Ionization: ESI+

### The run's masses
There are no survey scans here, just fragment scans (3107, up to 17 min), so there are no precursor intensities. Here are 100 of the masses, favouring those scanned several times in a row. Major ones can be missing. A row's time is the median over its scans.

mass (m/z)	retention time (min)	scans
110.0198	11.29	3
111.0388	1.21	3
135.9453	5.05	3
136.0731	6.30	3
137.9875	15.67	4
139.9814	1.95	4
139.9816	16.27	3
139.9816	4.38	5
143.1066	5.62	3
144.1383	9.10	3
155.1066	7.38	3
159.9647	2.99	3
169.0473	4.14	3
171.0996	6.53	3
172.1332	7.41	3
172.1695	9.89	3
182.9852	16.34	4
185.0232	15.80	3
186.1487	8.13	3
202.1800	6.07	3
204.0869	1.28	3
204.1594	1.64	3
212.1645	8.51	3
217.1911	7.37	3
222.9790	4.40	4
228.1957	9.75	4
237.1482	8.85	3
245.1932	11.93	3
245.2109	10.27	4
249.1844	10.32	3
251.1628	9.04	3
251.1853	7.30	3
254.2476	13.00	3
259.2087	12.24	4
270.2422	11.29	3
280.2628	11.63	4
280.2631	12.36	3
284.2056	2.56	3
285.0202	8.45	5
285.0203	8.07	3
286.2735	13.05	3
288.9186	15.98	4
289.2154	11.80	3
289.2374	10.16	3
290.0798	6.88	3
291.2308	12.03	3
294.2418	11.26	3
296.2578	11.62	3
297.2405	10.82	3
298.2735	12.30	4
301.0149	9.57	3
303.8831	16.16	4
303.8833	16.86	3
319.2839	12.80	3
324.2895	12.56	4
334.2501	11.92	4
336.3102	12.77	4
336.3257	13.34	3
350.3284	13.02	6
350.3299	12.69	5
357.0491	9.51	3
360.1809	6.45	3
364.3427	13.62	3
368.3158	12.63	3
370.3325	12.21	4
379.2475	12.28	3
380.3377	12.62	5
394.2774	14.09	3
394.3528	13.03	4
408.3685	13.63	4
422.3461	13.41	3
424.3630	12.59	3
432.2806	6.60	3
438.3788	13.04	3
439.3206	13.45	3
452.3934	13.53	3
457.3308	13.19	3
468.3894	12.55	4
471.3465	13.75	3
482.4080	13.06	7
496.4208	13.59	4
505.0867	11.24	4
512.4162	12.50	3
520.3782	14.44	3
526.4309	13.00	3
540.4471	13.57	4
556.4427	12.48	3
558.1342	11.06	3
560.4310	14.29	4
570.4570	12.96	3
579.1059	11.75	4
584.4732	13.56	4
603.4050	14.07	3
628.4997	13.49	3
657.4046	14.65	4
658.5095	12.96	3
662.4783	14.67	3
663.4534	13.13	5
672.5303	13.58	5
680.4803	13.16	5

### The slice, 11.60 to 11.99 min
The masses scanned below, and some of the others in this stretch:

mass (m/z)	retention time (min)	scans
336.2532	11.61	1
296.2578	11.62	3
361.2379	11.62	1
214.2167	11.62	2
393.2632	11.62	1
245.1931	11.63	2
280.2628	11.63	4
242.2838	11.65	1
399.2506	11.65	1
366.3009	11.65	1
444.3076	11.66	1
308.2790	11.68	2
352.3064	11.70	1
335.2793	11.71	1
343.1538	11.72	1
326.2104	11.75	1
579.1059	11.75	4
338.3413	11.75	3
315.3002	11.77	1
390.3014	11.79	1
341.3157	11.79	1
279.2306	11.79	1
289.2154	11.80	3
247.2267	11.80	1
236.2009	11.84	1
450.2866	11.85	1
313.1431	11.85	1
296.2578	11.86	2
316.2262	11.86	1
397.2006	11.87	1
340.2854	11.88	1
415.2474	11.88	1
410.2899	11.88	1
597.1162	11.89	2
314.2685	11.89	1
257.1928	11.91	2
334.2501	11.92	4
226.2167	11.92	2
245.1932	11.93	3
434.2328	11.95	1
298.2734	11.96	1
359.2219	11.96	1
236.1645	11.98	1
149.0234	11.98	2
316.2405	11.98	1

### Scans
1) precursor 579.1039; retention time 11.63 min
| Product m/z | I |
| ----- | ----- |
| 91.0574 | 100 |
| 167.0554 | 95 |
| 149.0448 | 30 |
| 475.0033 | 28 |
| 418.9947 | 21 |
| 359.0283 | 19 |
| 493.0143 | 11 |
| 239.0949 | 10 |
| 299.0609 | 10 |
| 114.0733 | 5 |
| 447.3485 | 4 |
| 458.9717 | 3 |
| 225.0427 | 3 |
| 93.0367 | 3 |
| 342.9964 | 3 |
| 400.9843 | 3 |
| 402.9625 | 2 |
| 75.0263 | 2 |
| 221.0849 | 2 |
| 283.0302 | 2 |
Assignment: Likely siloxane background ion. Estimated probability 0.95.

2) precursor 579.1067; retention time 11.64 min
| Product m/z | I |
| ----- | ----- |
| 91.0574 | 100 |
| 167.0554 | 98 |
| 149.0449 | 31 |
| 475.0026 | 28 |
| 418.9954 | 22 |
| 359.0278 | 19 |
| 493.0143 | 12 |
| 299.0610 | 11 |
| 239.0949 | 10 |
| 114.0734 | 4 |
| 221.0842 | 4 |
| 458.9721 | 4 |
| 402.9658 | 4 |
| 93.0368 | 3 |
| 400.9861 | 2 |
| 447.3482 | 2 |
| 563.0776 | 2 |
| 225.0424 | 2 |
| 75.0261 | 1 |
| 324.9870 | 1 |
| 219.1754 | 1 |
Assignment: Likely siloxane background ion. Estimated probability 0.95.

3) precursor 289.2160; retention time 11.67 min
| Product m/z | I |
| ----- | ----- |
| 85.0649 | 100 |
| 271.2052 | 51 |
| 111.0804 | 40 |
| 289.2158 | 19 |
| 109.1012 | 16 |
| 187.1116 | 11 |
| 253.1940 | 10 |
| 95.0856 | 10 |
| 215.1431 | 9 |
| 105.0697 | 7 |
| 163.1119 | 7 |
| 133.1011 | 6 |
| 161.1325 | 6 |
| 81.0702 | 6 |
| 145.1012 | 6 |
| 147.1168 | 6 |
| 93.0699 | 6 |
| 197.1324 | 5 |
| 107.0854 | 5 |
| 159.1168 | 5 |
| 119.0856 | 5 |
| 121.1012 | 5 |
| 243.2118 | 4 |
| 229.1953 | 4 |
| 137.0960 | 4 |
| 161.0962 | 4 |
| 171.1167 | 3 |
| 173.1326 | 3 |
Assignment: Composition C19H29O2+; not identified further. Estimated probability 1.00.
Annotated peaks:
81.0702 C6H9+
85.0649 C5H9O+
93.0699 C7H9+
95.0856 C7H11+
105.0697 C8H9+
107.0854 C8H11+
109.1012 C8H13+
111.0804 C7H11O+
119.0856 C9H11+
121.1012 C9H13+
133.1011 C10H13+
145.1012 C11H13+
147.1168 C11H15+
159.1168 C12H15+
161.1325 C12H17+
163.1119 C11H15O+
187.1116 C13H15O+
215.1431 C15H19O+
243.2118 C18H27+
253.1940 C19H25+
271.2052 C19H27O+
289.2158 C19H29O2+ (precursor)

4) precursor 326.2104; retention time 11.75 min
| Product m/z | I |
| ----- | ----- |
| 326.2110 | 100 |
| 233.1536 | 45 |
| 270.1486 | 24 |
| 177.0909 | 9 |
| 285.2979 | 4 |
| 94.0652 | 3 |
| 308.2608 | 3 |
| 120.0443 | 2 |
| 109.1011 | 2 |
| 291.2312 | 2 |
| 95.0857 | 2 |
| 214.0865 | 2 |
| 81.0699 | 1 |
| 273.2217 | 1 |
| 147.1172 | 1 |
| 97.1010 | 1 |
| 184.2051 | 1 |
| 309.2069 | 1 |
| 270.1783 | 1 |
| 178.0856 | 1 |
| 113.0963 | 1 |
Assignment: Best ion formula, uncertain: C21H28NO2+. Estimated probability 0.82.
Structure candidates for C21H27NO2 [M+H]+, most likely first:
3,5-ditert-butyl-4-hydroxy-N-phenylbenzamide, CC(C)(C)c1cc(C(=O)Nc2ccccc2)cc(C(C)(C)C)c1O 0.25
something else 0.75
Annotated peaks:
94.0652 C6H8N+
95.0857 C7H11+
109.1011 C8H13+
120.0443 C7H6NO+
177.0909 C11H13O2+
214.0865 C13H12NO2+
233.1536 C15H21O2+
270.1486 C17H20NO2+
326.2110 C21H28NO2+ (precursor)

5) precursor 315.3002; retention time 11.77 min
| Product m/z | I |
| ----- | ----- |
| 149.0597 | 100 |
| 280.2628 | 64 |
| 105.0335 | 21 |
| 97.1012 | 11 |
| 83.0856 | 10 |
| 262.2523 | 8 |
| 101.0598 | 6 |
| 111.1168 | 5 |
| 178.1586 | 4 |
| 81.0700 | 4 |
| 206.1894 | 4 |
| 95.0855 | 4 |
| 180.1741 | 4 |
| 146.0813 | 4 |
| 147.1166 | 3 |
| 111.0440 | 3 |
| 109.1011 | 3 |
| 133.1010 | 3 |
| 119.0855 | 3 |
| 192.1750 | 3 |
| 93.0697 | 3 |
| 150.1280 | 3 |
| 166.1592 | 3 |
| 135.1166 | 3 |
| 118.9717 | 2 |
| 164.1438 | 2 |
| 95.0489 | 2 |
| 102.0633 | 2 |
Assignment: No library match. Formula candidates: C18H39N2O2+, score 0.42. Losses from the precursor: H2O + NH3 to 280.2628. Low-mass fragments fit 111.1168 C8H15+, 101.0598 C5H9O2+, 97.1012 C7H13+, 83.0856 C6H11+.

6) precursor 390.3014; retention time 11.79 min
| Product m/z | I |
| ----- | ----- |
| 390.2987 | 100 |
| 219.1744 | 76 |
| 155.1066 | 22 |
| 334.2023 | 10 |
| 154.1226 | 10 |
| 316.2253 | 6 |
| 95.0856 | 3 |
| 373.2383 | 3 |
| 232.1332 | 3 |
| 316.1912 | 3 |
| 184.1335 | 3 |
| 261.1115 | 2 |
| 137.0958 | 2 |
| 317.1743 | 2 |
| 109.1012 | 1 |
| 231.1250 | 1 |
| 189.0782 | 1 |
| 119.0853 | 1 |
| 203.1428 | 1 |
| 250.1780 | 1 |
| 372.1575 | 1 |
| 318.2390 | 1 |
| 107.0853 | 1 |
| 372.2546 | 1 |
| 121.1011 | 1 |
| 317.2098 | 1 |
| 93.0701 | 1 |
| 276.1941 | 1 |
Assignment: C24H40NO3+; most likely C24H39NO3 as [M+H]+. No structure assigned. Estimated probability 0.92.
Annotated peaks:
95.0856 C7H11+
154.1226 C9H16NO+
155.1066 C9H15O2+
219.1744 C15H23O+
316.2253 C20H30NO2+
390.2987 C24H40NO3+ (precursor)

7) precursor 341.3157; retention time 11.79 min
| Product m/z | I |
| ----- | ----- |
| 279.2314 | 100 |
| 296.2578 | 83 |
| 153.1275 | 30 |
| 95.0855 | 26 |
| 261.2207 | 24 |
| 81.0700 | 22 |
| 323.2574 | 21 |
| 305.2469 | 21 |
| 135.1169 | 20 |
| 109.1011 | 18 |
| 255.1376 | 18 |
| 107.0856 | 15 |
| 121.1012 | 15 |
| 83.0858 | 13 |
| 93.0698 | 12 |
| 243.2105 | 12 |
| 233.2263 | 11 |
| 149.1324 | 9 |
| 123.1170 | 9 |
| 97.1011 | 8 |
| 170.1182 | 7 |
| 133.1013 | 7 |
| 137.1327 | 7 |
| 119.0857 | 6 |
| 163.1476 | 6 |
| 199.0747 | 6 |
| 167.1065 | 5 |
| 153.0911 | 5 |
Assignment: Best ion formula, uncertain: C20H41N2O2+. Another ion of the same compound would help confirm this. Estimated probability 0.59.
Annotated peaks:
81.0700 C6H9+
83.0858 C6H11+
93.0698 C7H9+
95.0855 C7H11+
97.1011 C7H13+
107.0856 C8H11+
109.1011 C8H13+
119.0857 C9H11+
121.1012 C9H13+
123.1170 C9H15+
133.1013 C10H13+
135.1169 C10H15+
137.1327 C10H17+
149.1324 C11H17+
153.0911 C9H13O2+
153.1275 C10H17O+
163.1476 C12H19+
167.1065 C10H15O2+
170.1182 C9H16NO2+
233.2263 C17H29+
296.2578 C18H34NO2+

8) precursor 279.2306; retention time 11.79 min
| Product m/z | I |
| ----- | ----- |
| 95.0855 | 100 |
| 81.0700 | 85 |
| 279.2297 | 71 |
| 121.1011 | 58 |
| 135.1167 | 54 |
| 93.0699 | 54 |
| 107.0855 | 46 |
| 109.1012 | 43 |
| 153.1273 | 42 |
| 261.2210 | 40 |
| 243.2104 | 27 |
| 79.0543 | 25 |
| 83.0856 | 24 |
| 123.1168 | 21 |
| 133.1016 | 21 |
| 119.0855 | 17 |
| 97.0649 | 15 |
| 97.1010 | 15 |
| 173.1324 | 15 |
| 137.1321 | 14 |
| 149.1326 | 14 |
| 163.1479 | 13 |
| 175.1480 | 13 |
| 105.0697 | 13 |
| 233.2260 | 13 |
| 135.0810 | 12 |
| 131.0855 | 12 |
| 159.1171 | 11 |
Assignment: [M+H]+ of C18H30O2. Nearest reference: FA 18:3; the fit is partial. Class: fatty acid.
Annotated peaks:
79.0543 C6H7+
81.0700 C6H9+
83.0856 C6H11+
93.0699 C7H9+
95.0855 C7H11+
97.0649 C6H9O+
97.1010 C7H13+
105.0697 C8H9+
107.0855 C8H11+
109.1012 C8H13+
119.0855 C9H11+
121.1011 C9H13+
123.1168 C9H15+
131.0855 C10H11+
133.1016 C10H13+
135.0810 C9H11O+
135.1167 C10H15+
137.1321 C10H17+
149.1326 C11H17+
243.2104 C18H27+
261.2210 C18H29O+
279.2297 C18H31O2+ (precursor)

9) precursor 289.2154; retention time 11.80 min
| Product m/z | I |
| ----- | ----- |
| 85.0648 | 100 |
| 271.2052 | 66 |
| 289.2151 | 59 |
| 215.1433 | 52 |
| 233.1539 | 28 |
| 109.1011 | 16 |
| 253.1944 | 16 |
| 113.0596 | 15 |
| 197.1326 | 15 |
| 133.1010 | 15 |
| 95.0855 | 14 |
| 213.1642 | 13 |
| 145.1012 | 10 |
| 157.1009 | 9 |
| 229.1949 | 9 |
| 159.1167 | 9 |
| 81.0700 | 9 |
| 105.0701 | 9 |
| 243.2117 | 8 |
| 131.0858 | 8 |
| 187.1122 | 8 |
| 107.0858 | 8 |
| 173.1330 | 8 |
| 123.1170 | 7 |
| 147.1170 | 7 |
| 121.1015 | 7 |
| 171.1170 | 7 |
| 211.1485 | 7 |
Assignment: Composition C19H29O2+; not identified further. Estimated probability 1.00.
Annotated peaks:
81.0700 C6H9+
85.0648 C5H9O+
95.0855 C7H11+
105.0701 C8H9+
107.0858 C8H11+
109.1011 C8H13+
113.0596 C6H9O2+
121.1015 C9H13+
123.1170 C9H15+
131.0858 C10H11+
133.1010 C10H13+
145.1012 C11H13+
147.1170 C11H15+
157.1009 C12H13+
159.1167 C12H15+
171.1170 C13H15+
173.1330 C13H17+
187.1122 C13H15O+
211.1485 C16H19+
213.1642 C16H21+
215.1433 C15H19O+
229.1949 C17H25+
233.1539 C15H21O2+
243.2117 C18H27+
253.1944 C19H25+
271.2052 C19H27O+
289.2151 C19H29O2+ (precursor)

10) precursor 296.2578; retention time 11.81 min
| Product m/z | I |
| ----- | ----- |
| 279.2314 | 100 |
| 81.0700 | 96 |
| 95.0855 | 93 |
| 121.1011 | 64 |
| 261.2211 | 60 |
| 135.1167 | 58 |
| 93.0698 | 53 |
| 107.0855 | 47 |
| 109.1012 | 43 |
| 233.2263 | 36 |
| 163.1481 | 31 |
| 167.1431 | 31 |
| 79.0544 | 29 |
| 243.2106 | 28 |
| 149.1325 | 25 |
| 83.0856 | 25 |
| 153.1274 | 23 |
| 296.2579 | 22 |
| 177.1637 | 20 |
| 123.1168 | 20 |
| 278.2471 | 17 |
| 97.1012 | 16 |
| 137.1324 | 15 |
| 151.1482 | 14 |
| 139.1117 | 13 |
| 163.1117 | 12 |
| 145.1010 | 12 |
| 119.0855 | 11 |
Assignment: Comes out with scan 8, and together they fit one molecule, C18H30O2, as [M+H]+ there and [M+NH4]+ here. That would make the ion C18H34NO2+.
Annotated peaks:
79.0544 C6H7+
81.0700 C6H9+
83.0856 C6H11+
93.0698 C7H9+
95.0855 C7H11+
97.1012 C7H13+
107.0855 C8H11+
109.1012 C8H13+
119.0855 C9H11+
121.1011 C9H13+
123.1168 C9H15+
135.1167 C10H15+
137.1324 C10H17+
139.1117 C9H15O+
145.1010 C11H13+
149.1325 C11H17+
151.1482 C11H19+
153.1274 C10H17O+
163.1481 C12H19+
167.1431 C11H19O+
177.1637 C13H21+
233.2263 C17H29+
243.2106 C18H27+
261.2211 C18H29O+
278.2471 C18H32NO+
279.2314 C18H31O2+
296.2579 C18H34NO2+ (precursor)

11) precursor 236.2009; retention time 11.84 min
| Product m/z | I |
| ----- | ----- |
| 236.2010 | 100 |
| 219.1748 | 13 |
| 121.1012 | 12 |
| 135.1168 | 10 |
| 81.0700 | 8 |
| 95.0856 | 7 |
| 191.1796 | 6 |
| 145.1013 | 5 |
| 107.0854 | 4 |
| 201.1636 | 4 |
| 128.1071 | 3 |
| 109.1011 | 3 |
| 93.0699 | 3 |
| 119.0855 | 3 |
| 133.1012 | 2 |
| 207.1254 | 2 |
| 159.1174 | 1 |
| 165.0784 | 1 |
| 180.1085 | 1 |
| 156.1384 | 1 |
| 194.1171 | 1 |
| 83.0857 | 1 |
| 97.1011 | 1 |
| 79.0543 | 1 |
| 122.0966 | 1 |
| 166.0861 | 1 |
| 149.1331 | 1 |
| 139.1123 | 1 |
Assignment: Composition C15H26NO+; not identified further. Estimated probability 1.00.
Annotated peaks:
79.0543 C6H7+
81.0700 C6H9+
83.0857 C6H11+
93.0699 C7H9+
95.0856 C7H11+
97.1011 C7H13+
107.0854 C8H11+
109.1011 C8H13+
119.0855 C9H11+
121.1012 C9H13+
122.0966 C8H12N+
128.1071 C7H14NO+
133.1012 C10H13+
135.1168 C10H15+
139.1123 C9H15O+
149.1331 C11H17+
156.1384 C9H18NO+
159.1174 C12H15+
191.1796 C14H23+
201.1636 C15H21+
219.1748 C15H23O+
236.2010 C15H26NO+ (precursor)

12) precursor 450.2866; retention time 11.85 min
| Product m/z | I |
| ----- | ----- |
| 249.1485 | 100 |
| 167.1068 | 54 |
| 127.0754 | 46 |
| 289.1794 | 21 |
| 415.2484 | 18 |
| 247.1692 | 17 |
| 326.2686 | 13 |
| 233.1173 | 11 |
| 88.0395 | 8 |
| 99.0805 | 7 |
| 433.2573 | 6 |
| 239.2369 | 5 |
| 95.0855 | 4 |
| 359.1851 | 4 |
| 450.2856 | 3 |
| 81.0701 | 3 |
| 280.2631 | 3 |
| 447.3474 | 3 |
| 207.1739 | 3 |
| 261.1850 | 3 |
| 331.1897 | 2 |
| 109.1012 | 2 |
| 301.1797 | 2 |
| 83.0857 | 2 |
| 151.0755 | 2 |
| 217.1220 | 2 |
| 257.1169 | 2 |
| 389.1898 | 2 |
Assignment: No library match. Formula candidates: C25H40NO6+, score 0.38. Losses from the precursor: H2O + NH3 to 415.2484. Low-mass fragments fit 127.0754 C7H11O2+, 99.0805 C6H11O+, 88.0395 C3H6NO2+.

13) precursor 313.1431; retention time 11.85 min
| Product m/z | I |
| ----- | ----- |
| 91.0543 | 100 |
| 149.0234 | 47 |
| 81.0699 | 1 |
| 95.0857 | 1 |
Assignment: Benzyl butyl phthalate, CCCCOC(=O)c1ccccc1C(=O)OCc1ccccc1 or a close isomer (C19H20O4, [M+H]+). Estimated probability 0.94. Likely class: Benzene and substituted derivatives.
Annotated peaks:
91.0543 C7H7+
149.0234 C8H5O3+

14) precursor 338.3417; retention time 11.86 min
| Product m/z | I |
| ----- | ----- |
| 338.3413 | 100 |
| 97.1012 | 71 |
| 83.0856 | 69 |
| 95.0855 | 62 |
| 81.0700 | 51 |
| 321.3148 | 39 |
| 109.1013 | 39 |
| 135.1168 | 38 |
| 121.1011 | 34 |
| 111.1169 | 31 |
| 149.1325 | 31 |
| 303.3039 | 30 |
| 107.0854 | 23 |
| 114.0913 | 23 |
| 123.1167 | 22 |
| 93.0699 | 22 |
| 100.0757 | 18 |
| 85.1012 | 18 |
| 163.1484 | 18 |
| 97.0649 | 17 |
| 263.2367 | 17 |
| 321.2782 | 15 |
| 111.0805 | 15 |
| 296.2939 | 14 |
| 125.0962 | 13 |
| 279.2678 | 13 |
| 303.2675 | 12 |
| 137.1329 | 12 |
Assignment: C22H44NO+; most likely C22H43NO as [M+H]+. No structure assigned. Estimated probability 0.96. Likely class: Fatty Acyls.
Annotated peaks:
81.0700 C6H9+
83.0856 C6H11+
85.1012 C6H13+
93.0699 C7H9+
95.0855 C7H11+
97.0649 C6H9O+
97.1012 C7H13+
100.0757 C5H10NO+
107.0854 C8H11+
109.1013 C8H13+
111.0805 C7H11O+
111.1169 C8H15+
114.0913 C6H12NO+
121.1011 C9H13+
123.1167 C9H15+
125.0962 C8H13O+
135.1168 C10H15+
137.1329 C10H17+
149.1325 C11H17+
163.1484 C12H19+
279.2678 C19H35O+
296.2939 C19H38NO+
303.3039 C22H39+
321.3148 C22H41O+
338.3413 C22H44NO+ (precursor)

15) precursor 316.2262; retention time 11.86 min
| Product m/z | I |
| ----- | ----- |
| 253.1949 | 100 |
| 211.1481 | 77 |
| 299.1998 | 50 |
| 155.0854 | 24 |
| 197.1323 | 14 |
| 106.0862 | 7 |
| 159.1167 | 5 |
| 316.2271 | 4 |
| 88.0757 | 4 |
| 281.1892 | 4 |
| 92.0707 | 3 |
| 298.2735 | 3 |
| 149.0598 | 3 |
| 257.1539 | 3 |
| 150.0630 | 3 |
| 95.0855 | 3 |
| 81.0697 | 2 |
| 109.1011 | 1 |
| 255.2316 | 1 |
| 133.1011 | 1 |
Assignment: Composition C20H30NO2+; not identified further. Estimated probability 1.00.
Annotated peaks:
155.0854 C12H11+
159.1167 C12H15+
197.1323 C15H17+
211.1481 C16H19+
253.1949 C19H25+
299.1998 C20H27O2+
316.2271 C20H30NO2+ (precursor)

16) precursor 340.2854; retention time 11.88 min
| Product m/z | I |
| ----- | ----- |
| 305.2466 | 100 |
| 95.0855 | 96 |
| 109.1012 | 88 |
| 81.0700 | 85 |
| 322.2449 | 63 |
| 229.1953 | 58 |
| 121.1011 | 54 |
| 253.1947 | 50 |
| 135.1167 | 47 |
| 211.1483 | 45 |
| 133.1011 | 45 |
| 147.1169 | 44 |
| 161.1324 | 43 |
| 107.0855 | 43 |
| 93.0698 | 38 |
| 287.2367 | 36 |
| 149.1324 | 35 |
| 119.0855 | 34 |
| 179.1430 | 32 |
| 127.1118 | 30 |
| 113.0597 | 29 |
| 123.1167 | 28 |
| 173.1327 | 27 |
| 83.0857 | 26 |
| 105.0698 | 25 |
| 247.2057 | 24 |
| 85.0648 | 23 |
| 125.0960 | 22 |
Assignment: Composition C20H38NO3+; not identified further. Estimated probability 1.00.
Annotated peaks:
81.0700 C6H9+
83.0857 C6H11+
85.0648 C5H9O+
93.0698 C7H9+
95.0855 C7H11+
105.0698 C8H9+
107.0855 C8H11+
109.1012 C8H13+
113.0597 C6H9O2+
119.0855 C9H11+
121.1011 C9H13+
123.1167 C9H15+
125.0960 C8H13O+
127.1118 C8H15O+
133.1011 C10H13+
135.1167 C10H15+
147.1169 C11H15+
149.1324 C11H17+
161.1324 C12H17+
173.1327 C13H17+
179.1430 C12H19O+
229.1953 C17H25+
247.2057 C17H27O+
287.2367 C20H31O+
305.2466 C20H33O2+

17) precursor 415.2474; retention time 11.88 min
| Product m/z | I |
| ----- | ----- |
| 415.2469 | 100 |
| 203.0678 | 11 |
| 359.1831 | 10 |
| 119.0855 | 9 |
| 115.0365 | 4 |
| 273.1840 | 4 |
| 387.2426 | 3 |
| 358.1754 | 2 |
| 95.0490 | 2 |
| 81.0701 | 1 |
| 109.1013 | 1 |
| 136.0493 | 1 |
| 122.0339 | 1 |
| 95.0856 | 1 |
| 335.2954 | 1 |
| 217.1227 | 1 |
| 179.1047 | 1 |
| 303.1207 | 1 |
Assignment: C23H36NaO5+; most likely C23H36O5 as [M+Na]+. No structure assigned. Another ion of the same compound would help confirm this. Estimated probability 0.71.
Annotated peaks:
81.0701 C6H9+
95.0490 C6H7O+
95.0856 C7H11+
109.1013 C8H13+
115.0365 C3H8NaO3+
119.0855 C9H11+
179.1047 C9H16NaO2+
203.0678 C10H12NaO3+
217.1227 C14H17O2+
273.1840 C18H25O2+
303.1207 C15H20NaO5+
358.1754 C19H27NaO5+•
359.1831 C19H28NaO5+
415.2469 C23H36NaO5+ (precursor)

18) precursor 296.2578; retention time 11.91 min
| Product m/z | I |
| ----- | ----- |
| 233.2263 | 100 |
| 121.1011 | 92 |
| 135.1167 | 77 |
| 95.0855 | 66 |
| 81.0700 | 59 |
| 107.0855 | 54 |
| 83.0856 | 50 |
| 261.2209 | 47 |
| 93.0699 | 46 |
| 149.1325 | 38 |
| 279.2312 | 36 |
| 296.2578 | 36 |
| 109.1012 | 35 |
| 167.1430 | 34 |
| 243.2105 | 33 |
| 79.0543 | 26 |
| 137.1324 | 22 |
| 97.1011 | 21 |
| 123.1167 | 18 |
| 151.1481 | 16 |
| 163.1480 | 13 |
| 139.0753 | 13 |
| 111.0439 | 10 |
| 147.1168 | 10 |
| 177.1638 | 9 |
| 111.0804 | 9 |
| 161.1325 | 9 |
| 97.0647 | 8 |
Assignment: Comes out with scan 8, and together they fit one molecule, C18H30O2, as [M+H]+ there and [M+NH4]+ here. That would make the ion C18H34NO2+.
Annotated peaks:
79.0543 C6H7+
81.0700 C6H9+
83.0856 C6H11+
93.0699 C7H9+
95.0855 C7H11+
97.0647 C6H9O+
97.1011 C7H13+
107.0855 C8H11+
109.1012 C8H13+
111.0439 C6H7O2+
111.0804 C7H11O+
121.1011 C9H13+
123.1167 C9H15+
135.1167 C10H15+
137.1324 C10H17+
139.0753 C8H11O2+
147.1168 C11H15+
149.1325 C11H17+
151.1481 C11H19+
161.1325 C12H17+
163.1480 C12H19+
167.1430 C11H19O+
177.1638 C13H21+
233.2263 C17H29+
243.2105 C18H27+
261.2209 C18H29O+
279.2312 C18H31O2+
296.2578 C18H34NO2+ (precursor)

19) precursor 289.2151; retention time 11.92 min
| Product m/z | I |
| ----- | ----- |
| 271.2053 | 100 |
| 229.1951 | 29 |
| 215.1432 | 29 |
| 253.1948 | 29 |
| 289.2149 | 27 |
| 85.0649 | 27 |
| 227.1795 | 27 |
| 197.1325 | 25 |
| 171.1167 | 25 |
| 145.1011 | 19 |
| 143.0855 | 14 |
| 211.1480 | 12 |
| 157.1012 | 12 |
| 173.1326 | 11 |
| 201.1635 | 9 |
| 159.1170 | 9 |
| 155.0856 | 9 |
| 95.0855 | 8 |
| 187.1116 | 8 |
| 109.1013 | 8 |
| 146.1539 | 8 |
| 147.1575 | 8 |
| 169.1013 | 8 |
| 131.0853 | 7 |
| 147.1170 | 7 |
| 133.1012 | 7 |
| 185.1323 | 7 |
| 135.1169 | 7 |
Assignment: Composition C19H29O2+; not identified further. Estimated probability 1.00.
Annotated peaks:
85.0649 C5H9O+
95.0855 C7H11+
109.1013 C8H13+
131.0853 C10H11+
133.1012 C10H13+
135.1169 C10H15+
143.0855 C11H11+
145.1011 C11H13+
147.1170 C11H15+
155.0856 C12H11+
157.1012 C12H13+
159.1170 C12H15+
171.1167 C13H15+
173.1326 C13H17+
185.1323 C14H17+
187.1116 C13H15O+
201.1635 C15H21+
211.1480 C16H19+
215.1432 C15H19O+
227.1795 C17H23+
229.1951 C17H25+
253.1948 C19H25+
271.2053 C19H27O+
289.2149 C19H29O2+ (precursor)

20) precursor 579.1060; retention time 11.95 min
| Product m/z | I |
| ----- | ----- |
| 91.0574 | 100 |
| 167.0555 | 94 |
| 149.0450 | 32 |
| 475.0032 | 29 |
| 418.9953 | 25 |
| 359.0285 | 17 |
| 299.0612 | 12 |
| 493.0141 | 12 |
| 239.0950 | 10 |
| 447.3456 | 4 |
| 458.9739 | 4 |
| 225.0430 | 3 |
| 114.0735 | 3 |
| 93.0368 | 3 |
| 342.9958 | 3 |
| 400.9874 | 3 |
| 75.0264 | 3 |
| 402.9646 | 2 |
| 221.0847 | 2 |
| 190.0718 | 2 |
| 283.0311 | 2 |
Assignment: Likely siloxane background ion. Estimated probability 0.95.

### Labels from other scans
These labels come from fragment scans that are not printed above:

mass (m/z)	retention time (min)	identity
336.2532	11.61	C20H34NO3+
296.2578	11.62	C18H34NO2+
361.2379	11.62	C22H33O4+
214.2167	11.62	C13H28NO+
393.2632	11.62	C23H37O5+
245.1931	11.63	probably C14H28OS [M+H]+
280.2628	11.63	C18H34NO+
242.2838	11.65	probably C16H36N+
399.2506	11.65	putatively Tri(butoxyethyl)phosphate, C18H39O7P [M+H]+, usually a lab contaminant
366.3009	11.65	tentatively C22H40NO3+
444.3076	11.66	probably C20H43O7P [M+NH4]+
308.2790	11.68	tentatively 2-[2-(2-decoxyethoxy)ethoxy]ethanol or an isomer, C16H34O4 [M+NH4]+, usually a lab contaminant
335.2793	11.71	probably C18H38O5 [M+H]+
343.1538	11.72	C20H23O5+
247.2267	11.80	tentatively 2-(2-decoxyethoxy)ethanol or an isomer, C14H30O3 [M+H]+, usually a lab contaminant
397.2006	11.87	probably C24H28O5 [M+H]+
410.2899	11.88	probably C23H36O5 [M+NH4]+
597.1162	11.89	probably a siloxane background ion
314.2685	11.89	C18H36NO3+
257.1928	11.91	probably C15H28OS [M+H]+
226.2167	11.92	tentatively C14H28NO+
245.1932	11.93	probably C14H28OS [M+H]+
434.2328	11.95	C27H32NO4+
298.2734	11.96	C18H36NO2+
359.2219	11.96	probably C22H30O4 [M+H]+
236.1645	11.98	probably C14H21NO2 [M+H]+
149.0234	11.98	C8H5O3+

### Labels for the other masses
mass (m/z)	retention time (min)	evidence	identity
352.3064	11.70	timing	probably [M+NH4]+ of the molecule that gives 335.2793 (C18H38O5)
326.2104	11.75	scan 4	tentatively C21H28NO2+
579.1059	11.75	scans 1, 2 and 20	probably a siloxane background ion
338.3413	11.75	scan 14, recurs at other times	probably C22H43NO [M+H]+ (perhaps background, or a peak's tail)
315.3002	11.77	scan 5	unassigned
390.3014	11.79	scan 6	probably C24H39NO3 [M+H]+
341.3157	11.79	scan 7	tentatively C20H41N2O2+
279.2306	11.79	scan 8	tentatively FA 18:3 or an isomer, C18H30O2 [M+H]+
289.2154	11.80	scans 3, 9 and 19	C19H29O2+
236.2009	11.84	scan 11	C15H26NO+
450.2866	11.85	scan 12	unassigned
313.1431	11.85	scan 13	Benzyl butyl phthalate or an isomer, C19H20O4 [M+H]+, usually a lab contaminant
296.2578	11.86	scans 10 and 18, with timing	probably [M+NH4]+ of the molecule that gives 279.2306 (tentatively FA 18:3 or an isomer)
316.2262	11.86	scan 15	C20H30NO2+
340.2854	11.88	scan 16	C20H38NO3+
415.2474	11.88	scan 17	probably C23H36O5 [M+Na]+
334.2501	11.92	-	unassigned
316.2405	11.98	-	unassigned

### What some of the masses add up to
- At 11.71 min, 2 masses probably come from one molecule, C18H38O5: 335.2793 [M+H]+ and 352.3064 [M+NH4]+.
- At 11.79 min, 2 masses probably come from one molecule, tentatively FA 18:3 or an isomer (C18H30O2): 279.2306 [M+H]+ and 296.2578 [M+NH4]+.